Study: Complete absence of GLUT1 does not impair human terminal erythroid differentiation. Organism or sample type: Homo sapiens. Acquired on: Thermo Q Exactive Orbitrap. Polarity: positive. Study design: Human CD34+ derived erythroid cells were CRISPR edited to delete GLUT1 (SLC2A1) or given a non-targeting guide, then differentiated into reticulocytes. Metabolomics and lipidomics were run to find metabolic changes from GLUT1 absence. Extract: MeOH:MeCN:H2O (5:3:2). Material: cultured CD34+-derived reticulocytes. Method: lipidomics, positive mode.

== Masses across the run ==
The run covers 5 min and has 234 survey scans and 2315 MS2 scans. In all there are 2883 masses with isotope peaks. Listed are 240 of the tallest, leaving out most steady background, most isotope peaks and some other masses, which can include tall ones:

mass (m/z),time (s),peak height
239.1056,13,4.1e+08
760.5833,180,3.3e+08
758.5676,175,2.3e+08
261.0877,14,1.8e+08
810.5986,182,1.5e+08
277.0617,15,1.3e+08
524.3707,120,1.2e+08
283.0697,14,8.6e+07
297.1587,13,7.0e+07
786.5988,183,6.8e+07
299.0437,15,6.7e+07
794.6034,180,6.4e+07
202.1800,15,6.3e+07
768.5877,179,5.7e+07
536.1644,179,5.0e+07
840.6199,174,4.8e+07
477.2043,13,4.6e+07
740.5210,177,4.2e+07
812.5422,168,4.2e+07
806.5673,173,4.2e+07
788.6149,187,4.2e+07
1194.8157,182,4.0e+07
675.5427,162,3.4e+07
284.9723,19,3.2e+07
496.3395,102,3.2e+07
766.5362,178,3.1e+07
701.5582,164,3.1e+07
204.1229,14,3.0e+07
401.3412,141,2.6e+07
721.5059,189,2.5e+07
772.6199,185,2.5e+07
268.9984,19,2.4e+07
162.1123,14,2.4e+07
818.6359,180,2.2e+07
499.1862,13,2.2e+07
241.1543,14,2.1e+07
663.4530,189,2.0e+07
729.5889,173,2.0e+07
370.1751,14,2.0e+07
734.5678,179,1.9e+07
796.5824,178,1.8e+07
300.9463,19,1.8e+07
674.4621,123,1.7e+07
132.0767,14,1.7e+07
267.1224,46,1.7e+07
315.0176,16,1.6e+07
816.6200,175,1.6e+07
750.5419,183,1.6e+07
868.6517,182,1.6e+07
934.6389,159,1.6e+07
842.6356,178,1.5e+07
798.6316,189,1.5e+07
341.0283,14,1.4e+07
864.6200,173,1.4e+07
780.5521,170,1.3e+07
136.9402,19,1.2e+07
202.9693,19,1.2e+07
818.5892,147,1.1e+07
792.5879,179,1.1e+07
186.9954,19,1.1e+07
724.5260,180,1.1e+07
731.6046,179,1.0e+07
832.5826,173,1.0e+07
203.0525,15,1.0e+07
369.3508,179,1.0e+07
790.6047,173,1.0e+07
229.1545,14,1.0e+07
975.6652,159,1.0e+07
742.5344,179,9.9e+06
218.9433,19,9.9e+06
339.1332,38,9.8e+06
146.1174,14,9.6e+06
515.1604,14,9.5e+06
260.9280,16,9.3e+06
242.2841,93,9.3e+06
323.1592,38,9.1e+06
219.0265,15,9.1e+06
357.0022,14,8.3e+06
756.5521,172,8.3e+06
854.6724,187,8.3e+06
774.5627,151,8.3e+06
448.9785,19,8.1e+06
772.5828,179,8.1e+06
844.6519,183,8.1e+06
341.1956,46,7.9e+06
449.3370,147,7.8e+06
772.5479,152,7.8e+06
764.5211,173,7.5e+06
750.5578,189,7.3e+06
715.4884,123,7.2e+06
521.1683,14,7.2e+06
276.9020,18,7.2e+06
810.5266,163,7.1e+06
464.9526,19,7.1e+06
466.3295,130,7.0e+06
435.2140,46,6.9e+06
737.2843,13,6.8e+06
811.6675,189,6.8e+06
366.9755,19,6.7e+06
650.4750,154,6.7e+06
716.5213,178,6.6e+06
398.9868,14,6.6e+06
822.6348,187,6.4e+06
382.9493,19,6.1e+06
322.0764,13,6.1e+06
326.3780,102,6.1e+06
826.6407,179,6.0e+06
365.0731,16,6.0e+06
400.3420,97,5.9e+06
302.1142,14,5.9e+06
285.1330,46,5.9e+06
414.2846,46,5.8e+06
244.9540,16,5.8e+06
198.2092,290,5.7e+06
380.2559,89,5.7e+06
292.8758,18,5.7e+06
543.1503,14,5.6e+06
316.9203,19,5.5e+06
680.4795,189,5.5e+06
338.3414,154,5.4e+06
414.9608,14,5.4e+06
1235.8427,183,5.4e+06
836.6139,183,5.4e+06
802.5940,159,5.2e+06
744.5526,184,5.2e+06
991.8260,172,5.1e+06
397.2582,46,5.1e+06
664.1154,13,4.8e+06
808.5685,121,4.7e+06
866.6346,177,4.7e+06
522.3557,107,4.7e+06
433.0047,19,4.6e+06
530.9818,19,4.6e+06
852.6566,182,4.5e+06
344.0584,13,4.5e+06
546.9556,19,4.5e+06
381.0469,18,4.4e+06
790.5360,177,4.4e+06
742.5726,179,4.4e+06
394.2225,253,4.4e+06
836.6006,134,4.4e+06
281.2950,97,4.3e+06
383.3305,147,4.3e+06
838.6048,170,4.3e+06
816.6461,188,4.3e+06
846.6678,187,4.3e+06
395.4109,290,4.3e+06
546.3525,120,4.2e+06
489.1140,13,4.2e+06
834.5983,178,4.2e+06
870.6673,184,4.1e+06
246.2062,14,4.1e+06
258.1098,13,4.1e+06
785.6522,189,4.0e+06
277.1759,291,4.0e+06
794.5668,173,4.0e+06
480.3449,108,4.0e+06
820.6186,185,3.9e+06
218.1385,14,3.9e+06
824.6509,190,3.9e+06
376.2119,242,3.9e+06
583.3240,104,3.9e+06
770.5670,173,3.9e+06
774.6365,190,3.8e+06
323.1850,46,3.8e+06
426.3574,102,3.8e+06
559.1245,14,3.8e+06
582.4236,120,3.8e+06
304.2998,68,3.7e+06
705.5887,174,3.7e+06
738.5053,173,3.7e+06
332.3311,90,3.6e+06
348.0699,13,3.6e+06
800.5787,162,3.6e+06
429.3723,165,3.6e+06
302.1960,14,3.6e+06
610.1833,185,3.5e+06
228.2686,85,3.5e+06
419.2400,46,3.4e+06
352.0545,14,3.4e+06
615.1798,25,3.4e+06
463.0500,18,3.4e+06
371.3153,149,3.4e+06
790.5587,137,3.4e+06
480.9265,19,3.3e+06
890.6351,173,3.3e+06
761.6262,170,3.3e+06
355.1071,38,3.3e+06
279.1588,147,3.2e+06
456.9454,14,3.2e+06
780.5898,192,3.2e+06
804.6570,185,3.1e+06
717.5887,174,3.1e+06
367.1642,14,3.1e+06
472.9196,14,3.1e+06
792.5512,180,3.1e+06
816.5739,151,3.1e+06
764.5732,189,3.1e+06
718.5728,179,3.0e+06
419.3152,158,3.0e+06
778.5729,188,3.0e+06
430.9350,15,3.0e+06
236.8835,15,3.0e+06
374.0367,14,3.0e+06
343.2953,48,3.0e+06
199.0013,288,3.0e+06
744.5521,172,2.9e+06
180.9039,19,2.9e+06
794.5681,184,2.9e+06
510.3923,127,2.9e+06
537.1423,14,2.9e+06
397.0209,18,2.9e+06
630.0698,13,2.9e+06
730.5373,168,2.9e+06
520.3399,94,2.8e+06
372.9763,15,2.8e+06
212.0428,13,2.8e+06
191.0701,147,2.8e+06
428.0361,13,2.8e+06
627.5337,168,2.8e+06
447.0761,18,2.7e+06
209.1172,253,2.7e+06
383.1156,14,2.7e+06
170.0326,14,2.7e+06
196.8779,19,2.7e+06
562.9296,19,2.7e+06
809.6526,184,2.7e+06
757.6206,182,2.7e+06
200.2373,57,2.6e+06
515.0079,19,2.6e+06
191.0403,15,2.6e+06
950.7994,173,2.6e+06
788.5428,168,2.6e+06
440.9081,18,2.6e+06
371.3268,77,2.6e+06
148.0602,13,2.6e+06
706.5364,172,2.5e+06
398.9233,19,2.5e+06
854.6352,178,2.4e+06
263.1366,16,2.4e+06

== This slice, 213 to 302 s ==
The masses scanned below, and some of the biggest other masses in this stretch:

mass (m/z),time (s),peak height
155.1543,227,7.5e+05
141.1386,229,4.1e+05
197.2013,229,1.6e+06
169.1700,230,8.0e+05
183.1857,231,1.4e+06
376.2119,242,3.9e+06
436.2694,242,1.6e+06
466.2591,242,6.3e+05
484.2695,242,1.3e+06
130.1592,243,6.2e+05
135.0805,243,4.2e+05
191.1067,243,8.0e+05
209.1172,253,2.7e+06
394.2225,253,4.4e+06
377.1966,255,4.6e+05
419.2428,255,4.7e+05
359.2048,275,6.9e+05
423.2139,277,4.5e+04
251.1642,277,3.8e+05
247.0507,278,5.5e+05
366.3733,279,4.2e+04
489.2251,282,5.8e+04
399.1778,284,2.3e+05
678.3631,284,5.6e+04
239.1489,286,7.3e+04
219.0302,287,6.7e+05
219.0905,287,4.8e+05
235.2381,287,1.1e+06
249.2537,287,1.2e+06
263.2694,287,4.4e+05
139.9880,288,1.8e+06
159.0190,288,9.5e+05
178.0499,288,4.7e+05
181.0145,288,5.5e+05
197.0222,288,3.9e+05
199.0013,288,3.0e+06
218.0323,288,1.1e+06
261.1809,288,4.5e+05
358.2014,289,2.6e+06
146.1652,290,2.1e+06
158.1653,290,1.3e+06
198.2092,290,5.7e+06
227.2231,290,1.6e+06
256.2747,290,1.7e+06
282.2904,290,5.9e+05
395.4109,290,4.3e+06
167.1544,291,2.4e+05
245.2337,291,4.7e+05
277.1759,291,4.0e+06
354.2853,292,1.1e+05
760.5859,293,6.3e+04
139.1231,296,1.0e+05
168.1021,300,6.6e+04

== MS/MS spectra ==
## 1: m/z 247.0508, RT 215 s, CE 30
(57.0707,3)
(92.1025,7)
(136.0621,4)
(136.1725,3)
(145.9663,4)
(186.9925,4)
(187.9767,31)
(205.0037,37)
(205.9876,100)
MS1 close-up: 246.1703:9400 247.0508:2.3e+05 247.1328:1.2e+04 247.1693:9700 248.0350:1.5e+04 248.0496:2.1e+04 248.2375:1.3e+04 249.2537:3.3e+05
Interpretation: Reads as inorganic or metal-containing ion.

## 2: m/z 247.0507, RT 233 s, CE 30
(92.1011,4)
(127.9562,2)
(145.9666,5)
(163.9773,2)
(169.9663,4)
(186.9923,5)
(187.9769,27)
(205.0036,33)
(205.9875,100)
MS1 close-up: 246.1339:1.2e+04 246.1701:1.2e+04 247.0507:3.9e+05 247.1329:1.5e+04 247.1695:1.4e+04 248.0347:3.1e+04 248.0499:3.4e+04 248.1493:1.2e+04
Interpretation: Reads as inorganic or metal-containing ion.

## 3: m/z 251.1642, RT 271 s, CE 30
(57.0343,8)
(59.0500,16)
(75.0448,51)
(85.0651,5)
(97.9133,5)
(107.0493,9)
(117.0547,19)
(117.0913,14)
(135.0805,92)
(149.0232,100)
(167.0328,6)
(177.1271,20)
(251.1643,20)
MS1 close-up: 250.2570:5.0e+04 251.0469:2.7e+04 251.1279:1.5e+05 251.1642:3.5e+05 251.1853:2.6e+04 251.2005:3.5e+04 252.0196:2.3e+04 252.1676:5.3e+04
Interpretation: The ion is C15H23O3+. May be an in-source fragment.
Peak formulas, by exact mass:
  57.0343: C3H5O+ (C12H18O2 lost)
  59.0500: C3H7O+ (C12H16O2 lost)
  75.0448: C3H7O2+ (C12H16O lost)
  85.0651: C5H9O+ (C10H14O2 lost)
  107.0493: C7H7O+ (C8H16O2 lost)
  117.0547: C5H9O3+ (C10H14 lost)
  117.0913: C6H13O2+ (C9H10O lost)
  135.0805: C9H11O+ (C6H12O2 lost)
  177.1271: C12H17O+ (C3H6O2 lost)
  251.1643: C15H23O3+ precursor

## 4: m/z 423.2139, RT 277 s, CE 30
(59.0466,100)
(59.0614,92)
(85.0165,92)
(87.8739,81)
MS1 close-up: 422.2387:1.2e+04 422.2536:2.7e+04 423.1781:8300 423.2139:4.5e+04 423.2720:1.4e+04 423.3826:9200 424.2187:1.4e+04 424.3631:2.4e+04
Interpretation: The ion is C24H32NaO5+. This ion alone may not settle the call. Much of the strong signal is not assigned to this ion. The spectrum may be mixed.

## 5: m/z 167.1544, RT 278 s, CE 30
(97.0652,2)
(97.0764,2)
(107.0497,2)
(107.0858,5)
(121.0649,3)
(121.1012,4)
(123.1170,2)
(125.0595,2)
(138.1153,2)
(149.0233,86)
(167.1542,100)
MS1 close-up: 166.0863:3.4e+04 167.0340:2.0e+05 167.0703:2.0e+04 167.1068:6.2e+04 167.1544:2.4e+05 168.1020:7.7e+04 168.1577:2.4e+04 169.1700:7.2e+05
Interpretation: Ion formula probably C10H19N2+. This spectrum alone may not be enough to confirm it. The spectrum may be mixed.

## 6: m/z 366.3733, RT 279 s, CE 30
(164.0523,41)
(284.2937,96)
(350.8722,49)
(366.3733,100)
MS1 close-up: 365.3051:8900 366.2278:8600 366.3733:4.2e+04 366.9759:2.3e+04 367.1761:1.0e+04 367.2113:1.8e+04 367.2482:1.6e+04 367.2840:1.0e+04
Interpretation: Ion formula probably C24H48NO+. This scan alone may not settle the call.

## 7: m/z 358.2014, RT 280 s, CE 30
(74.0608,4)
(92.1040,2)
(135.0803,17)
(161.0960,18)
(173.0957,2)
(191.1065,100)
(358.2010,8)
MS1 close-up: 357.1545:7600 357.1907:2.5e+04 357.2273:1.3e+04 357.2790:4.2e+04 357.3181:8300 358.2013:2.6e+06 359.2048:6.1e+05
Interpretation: [M+NH4]+ of C21H24O4, probably Bisphenol A diglycidyl ether, CC(C)(c1ccc(OCC2CO2)cc1)c1ccc(OCC2CO2)cc1. Class: Benzene and substituted derivatives.
Structure candidates for C21H24O4 [M+NH4]+, most likely first:
  Bisphenol A diglycidyl ether, CC(C)(c1ccc(OCC2CO2)cc1)c1ccc(OCC2CO2)cc1: 89%
  not listed: 11%
Peak formulas, by exact mass:
  135.0803: C9H11O+
  161.0960: C11H13O+ (C10H15NO3 lost)
  191.1065: C12H15O2+ (*C(C)(C)c1ccc(OCC2CO2)cc1)
  358.2010: C21H28NO4+ precursor

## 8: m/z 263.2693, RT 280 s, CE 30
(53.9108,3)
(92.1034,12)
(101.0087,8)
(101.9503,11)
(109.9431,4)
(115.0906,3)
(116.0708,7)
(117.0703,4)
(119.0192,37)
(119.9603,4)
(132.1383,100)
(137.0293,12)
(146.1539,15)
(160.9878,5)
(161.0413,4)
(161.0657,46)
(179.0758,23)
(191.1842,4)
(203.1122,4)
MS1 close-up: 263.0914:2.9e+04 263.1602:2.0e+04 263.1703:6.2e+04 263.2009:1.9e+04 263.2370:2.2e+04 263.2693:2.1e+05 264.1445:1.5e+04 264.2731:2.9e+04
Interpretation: Ion formula probably C14H35N2O2+. Much of the strong signal is not assigned to this ion. The spectrum may be mixed.

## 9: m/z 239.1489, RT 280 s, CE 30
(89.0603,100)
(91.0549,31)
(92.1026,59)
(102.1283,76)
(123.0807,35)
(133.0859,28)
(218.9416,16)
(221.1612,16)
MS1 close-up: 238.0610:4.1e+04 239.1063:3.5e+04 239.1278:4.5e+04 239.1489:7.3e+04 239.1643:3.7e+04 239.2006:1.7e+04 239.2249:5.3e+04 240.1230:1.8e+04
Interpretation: Ion C10H23O6+, likely [M+H]+ of C10H22O6; structure open. Class: Organooxygen compounds.
Structure candidates for C10H22O6 [M+H]+, most likely first:
  pentaethylene glycol, OCCOCCOCCOCCOCCO: 45%
  not listed: 55%
Peak formulas, by exact mass:
  89.0603: C4H9O2+ (C6H14O4 lost)
  91.0549: C7H7+
  123.0807: C8H11O+
  133.0859: C6H13O3+ (C4H10O3 lost)

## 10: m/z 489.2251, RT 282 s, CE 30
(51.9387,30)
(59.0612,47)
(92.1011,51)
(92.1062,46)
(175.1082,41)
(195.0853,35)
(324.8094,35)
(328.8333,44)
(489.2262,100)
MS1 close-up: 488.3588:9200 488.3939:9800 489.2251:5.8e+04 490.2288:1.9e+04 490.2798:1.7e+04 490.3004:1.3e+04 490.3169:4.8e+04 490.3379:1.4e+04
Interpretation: The ion is C28H34NaO6+. This ion alone may not settle the call. Much of the strong signal is not assigned to this ion.

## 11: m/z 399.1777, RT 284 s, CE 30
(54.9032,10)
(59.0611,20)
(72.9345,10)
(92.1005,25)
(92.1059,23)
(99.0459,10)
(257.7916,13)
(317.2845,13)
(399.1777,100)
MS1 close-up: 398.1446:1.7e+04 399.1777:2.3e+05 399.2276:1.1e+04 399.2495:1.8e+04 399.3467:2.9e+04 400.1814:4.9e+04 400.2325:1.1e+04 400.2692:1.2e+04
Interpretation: The ion is C21H28NaO6+. This ion alone may not settle the call. Much of the strong signal is not assigned to this ion.

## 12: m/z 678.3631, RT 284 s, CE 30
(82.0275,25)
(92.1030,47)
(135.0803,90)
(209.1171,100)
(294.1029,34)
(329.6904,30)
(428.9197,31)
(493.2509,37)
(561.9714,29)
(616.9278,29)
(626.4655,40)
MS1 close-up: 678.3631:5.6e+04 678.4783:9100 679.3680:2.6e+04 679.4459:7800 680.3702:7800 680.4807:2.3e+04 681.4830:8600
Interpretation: The ion is C39H52NO9+. This scan alone may not settle the call.

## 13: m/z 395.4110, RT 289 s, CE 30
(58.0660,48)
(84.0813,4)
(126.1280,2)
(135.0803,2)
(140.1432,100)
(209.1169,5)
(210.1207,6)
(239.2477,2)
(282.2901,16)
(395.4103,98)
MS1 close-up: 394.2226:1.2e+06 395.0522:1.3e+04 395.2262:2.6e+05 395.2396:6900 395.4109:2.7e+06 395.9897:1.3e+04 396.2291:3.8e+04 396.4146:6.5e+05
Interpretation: The ion is C24H51N4+. Class: Piperidines.
Peak formulas, by exact mass:
  58.0660: C3H8N+
  140.1432: C9H18N+
  395.4103: C24H51N4+ precursor

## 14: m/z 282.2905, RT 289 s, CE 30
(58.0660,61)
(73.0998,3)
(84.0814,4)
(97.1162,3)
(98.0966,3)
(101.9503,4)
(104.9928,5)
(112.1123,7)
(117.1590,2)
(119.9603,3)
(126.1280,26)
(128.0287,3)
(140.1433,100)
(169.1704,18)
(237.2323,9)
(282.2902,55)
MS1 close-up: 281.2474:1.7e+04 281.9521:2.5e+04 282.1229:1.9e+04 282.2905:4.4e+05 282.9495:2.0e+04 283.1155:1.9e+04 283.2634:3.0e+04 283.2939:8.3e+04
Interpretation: Ion C17H36N3+, likely [M+H]+ of C17H35N3; structure open.
Structure candidates for C17H35N3 [M+H]+, most likely first:
  CC1CN(C)C(C)CC1NC1CC(C)(C)NC(C)(C)C1: 13%
  not listed: 87%
Peak formulas, by exact mass:
  58.0660: C3H8N+
  84.0814: C5H10N+ (C12H26N2 lost)
  112.1123: C7H14N+ (C10H22N2 lost)
  126.1280: C8H16N+ (C9H20N2 lost)
  140.1433: C9H18N+ (C8H18N2 lost)
  169.1704: C10H21N2+ (C7H15N lost)
  282.2902: C17H36N3+ precursor

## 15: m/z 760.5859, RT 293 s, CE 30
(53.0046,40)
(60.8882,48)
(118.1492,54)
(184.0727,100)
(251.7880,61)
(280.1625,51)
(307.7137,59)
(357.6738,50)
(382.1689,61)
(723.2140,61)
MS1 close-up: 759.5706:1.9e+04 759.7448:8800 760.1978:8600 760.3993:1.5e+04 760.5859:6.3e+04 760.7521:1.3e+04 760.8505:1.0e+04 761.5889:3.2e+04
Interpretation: Ion formula probably C42H83NO8P+. Much of the strong signal is not assigned to this ion. The spectrum may be mixed.

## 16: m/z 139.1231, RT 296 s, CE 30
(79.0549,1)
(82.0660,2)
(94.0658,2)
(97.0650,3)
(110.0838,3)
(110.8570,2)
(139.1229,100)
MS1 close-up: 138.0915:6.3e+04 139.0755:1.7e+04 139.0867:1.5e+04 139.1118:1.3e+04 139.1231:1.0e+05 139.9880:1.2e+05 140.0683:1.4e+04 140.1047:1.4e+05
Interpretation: The ion is C8H15N2+.
Peak formulas, by exact mass:
  79.0549: C6H7+ (C2H8N2 lost)
  82.0660: C5H8N+ (C3H7N lost)
  94.0658: C6H8N+ (C2H7N lost)
  139.1229: C8H15N2+ precursor

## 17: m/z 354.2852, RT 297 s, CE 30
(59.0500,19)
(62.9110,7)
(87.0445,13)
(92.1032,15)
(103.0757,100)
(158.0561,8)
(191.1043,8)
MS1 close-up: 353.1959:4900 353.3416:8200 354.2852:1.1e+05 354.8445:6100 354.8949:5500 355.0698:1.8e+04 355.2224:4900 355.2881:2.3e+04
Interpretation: Ion C17H40NO6+, likely [M+NH4]+ of C17H36O6; structure open. Class: Organooxygen compounds.
Structure candidates for C17H36O6 [M+NH4]+, most likely first:
  CCCCOCCOCCOCOCCOCCOCCCC: 24%
  not listed: 76%
Peak formulas, by exact mass:
  59.0500: C3H7O+
  87.0445: C4H7O2+
  103.0757: C5H11O2+

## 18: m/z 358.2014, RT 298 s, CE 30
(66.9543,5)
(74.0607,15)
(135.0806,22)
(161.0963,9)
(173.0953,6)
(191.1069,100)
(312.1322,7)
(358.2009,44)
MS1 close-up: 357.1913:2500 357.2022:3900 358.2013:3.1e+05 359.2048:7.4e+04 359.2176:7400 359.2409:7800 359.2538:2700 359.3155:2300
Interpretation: The ion is C21H28NO4+. Class: Benzene and substituted derivatives.
Peak formulas, by exact mass:
  135.0806: C9H11O+
  161.0963: C11H13O+ (C10H15NO3 lost)
  191.1069: C12H15O2+ (C9H13NO2 lost)
  358.2009: C21H28NO4+ precursor

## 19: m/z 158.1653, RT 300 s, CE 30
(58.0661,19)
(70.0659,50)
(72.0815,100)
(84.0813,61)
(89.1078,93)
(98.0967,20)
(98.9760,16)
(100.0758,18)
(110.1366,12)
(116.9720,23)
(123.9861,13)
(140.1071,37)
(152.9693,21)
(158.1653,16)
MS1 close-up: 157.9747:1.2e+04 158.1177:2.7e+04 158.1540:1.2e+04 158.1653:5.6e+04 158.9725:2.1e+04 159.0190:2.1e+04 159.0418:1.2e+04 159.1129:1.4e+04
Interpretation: Ion C8H20N3+, likely [M+H]+ of C8H19N3; structure open.
Structure candidates for C8H19N3 [M+H]+, most likely first:
  N'-[3-(aziridin-1-yl)propyl]propane-1,3-diamine, NCCCNCCCN1CC1: 20%
  NCC=CCNCCCCN (in silico): 12%
  not listed: 68%
Peak formulas, by exact mass:
  58.0661: C3H8N+ (C5H12N2 lost)
  70.0659: C4H8N+ (C4H12N2 lost)
  72.0815: C4H10N+ (C4H10N2 lost)
  84.0813: C5H10N+ (C3H10N2 lost)
  89.1078: C4H13N2+ (C4H7N lost)
  98.0967: C6H12N+ (C2H8N2 lost)
  158.1653: C8H20N3+ precursor

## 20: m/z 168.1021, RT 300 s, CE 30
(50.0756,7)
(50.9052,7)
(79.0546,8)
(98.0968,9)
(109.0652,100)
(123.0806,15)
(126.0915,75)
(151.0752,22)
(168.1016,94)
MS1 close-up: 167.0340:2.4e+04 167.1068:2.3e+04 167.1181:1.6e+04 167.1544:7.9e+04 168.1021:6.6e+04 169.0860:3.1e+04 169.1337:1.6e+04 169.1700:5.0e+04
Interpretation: Ion C9H14NO2+, likely [M+H]+ of C9H13NO2; structure open.
Structure candidates, most likely first:
  Azaspirodecanedione, O=C1CC2(CCCC2)CC(=O)N1 as [M+H]+: 34%
  p-Tolyl acetate, CC(=O)Oc1ccc(C)cc1 as [M+NH4]+: 12%
  o-Tolyl acetate, CC(=O)Oc1ccccc1C as [M+NH4]+: 4%
  not listed: 50%
Peak formulas, by exact mass:
  79.0546: C6H7+ (C3H7NO2 lost)
  98.0968: C6H12N+ (C3H2O2 lost)
  109.0652: C7H9O+ (C2H5NO lost)
  123.0806: C8H11O+ (CH3NO lost)
  126.0915: C7H12NO+ (C2H2O lost)
  151.0752: C9H11O2+ (NH3 lost)
  168.1016: C9H14NO2+ precursor

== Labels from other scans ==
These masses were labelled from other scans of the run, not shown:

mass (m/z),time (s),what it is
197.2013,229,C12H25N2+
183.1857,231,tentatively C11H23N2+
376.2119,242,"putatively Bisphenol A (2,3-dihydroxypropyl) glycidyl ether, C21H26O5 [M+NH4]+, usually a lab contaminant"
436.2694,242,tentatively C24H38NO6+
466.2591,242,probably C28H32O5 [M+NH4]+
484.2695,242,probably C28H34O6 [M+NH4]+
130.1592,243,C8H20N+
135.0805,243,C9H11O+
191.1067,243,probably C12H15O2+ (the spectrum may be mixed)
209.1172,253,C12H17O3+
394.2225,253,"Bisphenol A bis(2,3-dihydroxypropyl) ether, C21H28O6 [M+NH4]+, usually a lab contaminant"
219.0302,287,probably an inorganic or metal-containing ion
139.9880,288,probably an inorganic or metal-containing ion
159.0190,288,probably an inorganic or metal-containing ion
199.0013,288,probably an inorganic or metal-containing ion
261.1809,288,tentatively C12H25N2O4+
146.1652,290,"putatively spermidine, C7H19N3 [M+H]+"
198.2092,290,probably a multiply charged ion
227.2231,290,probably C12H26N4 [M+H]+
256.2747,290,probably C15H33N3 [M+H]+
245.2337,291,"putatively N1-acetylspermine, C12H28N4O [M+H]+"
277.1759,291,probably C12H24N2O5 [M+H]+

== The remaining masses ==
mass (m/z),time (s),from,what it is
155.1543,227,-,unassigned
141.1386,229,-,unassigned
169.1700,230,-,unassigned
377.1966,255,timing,"probably [M+H]+ of the molecule that gives 394.2225 (Bisphenol A bis(2,3-dihydroxypropyl) ether), usually a lab contaminant"
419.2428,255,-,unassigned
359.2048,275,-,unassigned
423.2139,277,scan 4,probably C24H32NaO5+ (the spectrum may be mixed)
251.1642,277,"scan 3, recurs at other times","C15H23O3+ (perhaps background, or a peak's tail)"
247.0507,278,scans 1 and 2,probably an inorganic or metal-containing ion
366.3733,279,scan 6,tentatively C24H48NO+
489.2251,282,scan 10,probably C28H34NaO6+ (the spectrum may be mixed)
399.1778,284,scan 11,probably C21H28NaO6+ (the spectrum may be mixed)
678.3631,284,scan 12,probably C39H52NO9+
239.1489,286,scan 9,probably C10H22O6 [M+H]+
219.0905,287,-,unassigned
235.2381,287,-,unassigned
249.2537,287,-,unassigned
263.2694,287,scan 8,tentatively C14H35N2O2+ (the spectrum may be mixed)
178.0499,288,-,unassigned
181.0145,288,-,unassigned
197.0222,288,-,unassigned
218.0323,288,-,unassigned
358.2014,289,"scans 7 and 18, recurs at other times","likely Bisphenol A diglycidyl ether, C21H24O4 [M+NH4]+, usually a lab contaminant (perhaps background, or a peak's tail)"
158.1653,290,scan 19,probably C8H19N3 [M+H]+
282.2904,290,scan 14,probably C17H35N3 [M+H]+
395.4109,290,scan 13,C24H51N4+
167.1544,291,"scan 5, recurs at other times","tentatively C10H19N2+ (the spectrum may be mixed) (perhaps background, or a peak's tail)"
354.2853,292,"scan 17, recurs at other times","probably C17H36O6 [M+NH4]+ (perhaps background, or a peak's tail)"
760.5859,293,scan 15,tentatively C42H83NO8P+ (the spectrum may be mixed)
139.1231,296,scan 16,C8H15N2+
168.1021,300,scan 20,probably C9H13NO2 [M+H]+

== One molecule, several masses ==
- At 253 s, 2 masses probably come from one molecule, Bisphenol A bis(2,3-dihydroxypropyl) ether (C21H28O6), usually a lab contaminant: 394.2225 [M+NH4]+ and 377.1966 [M+H]+.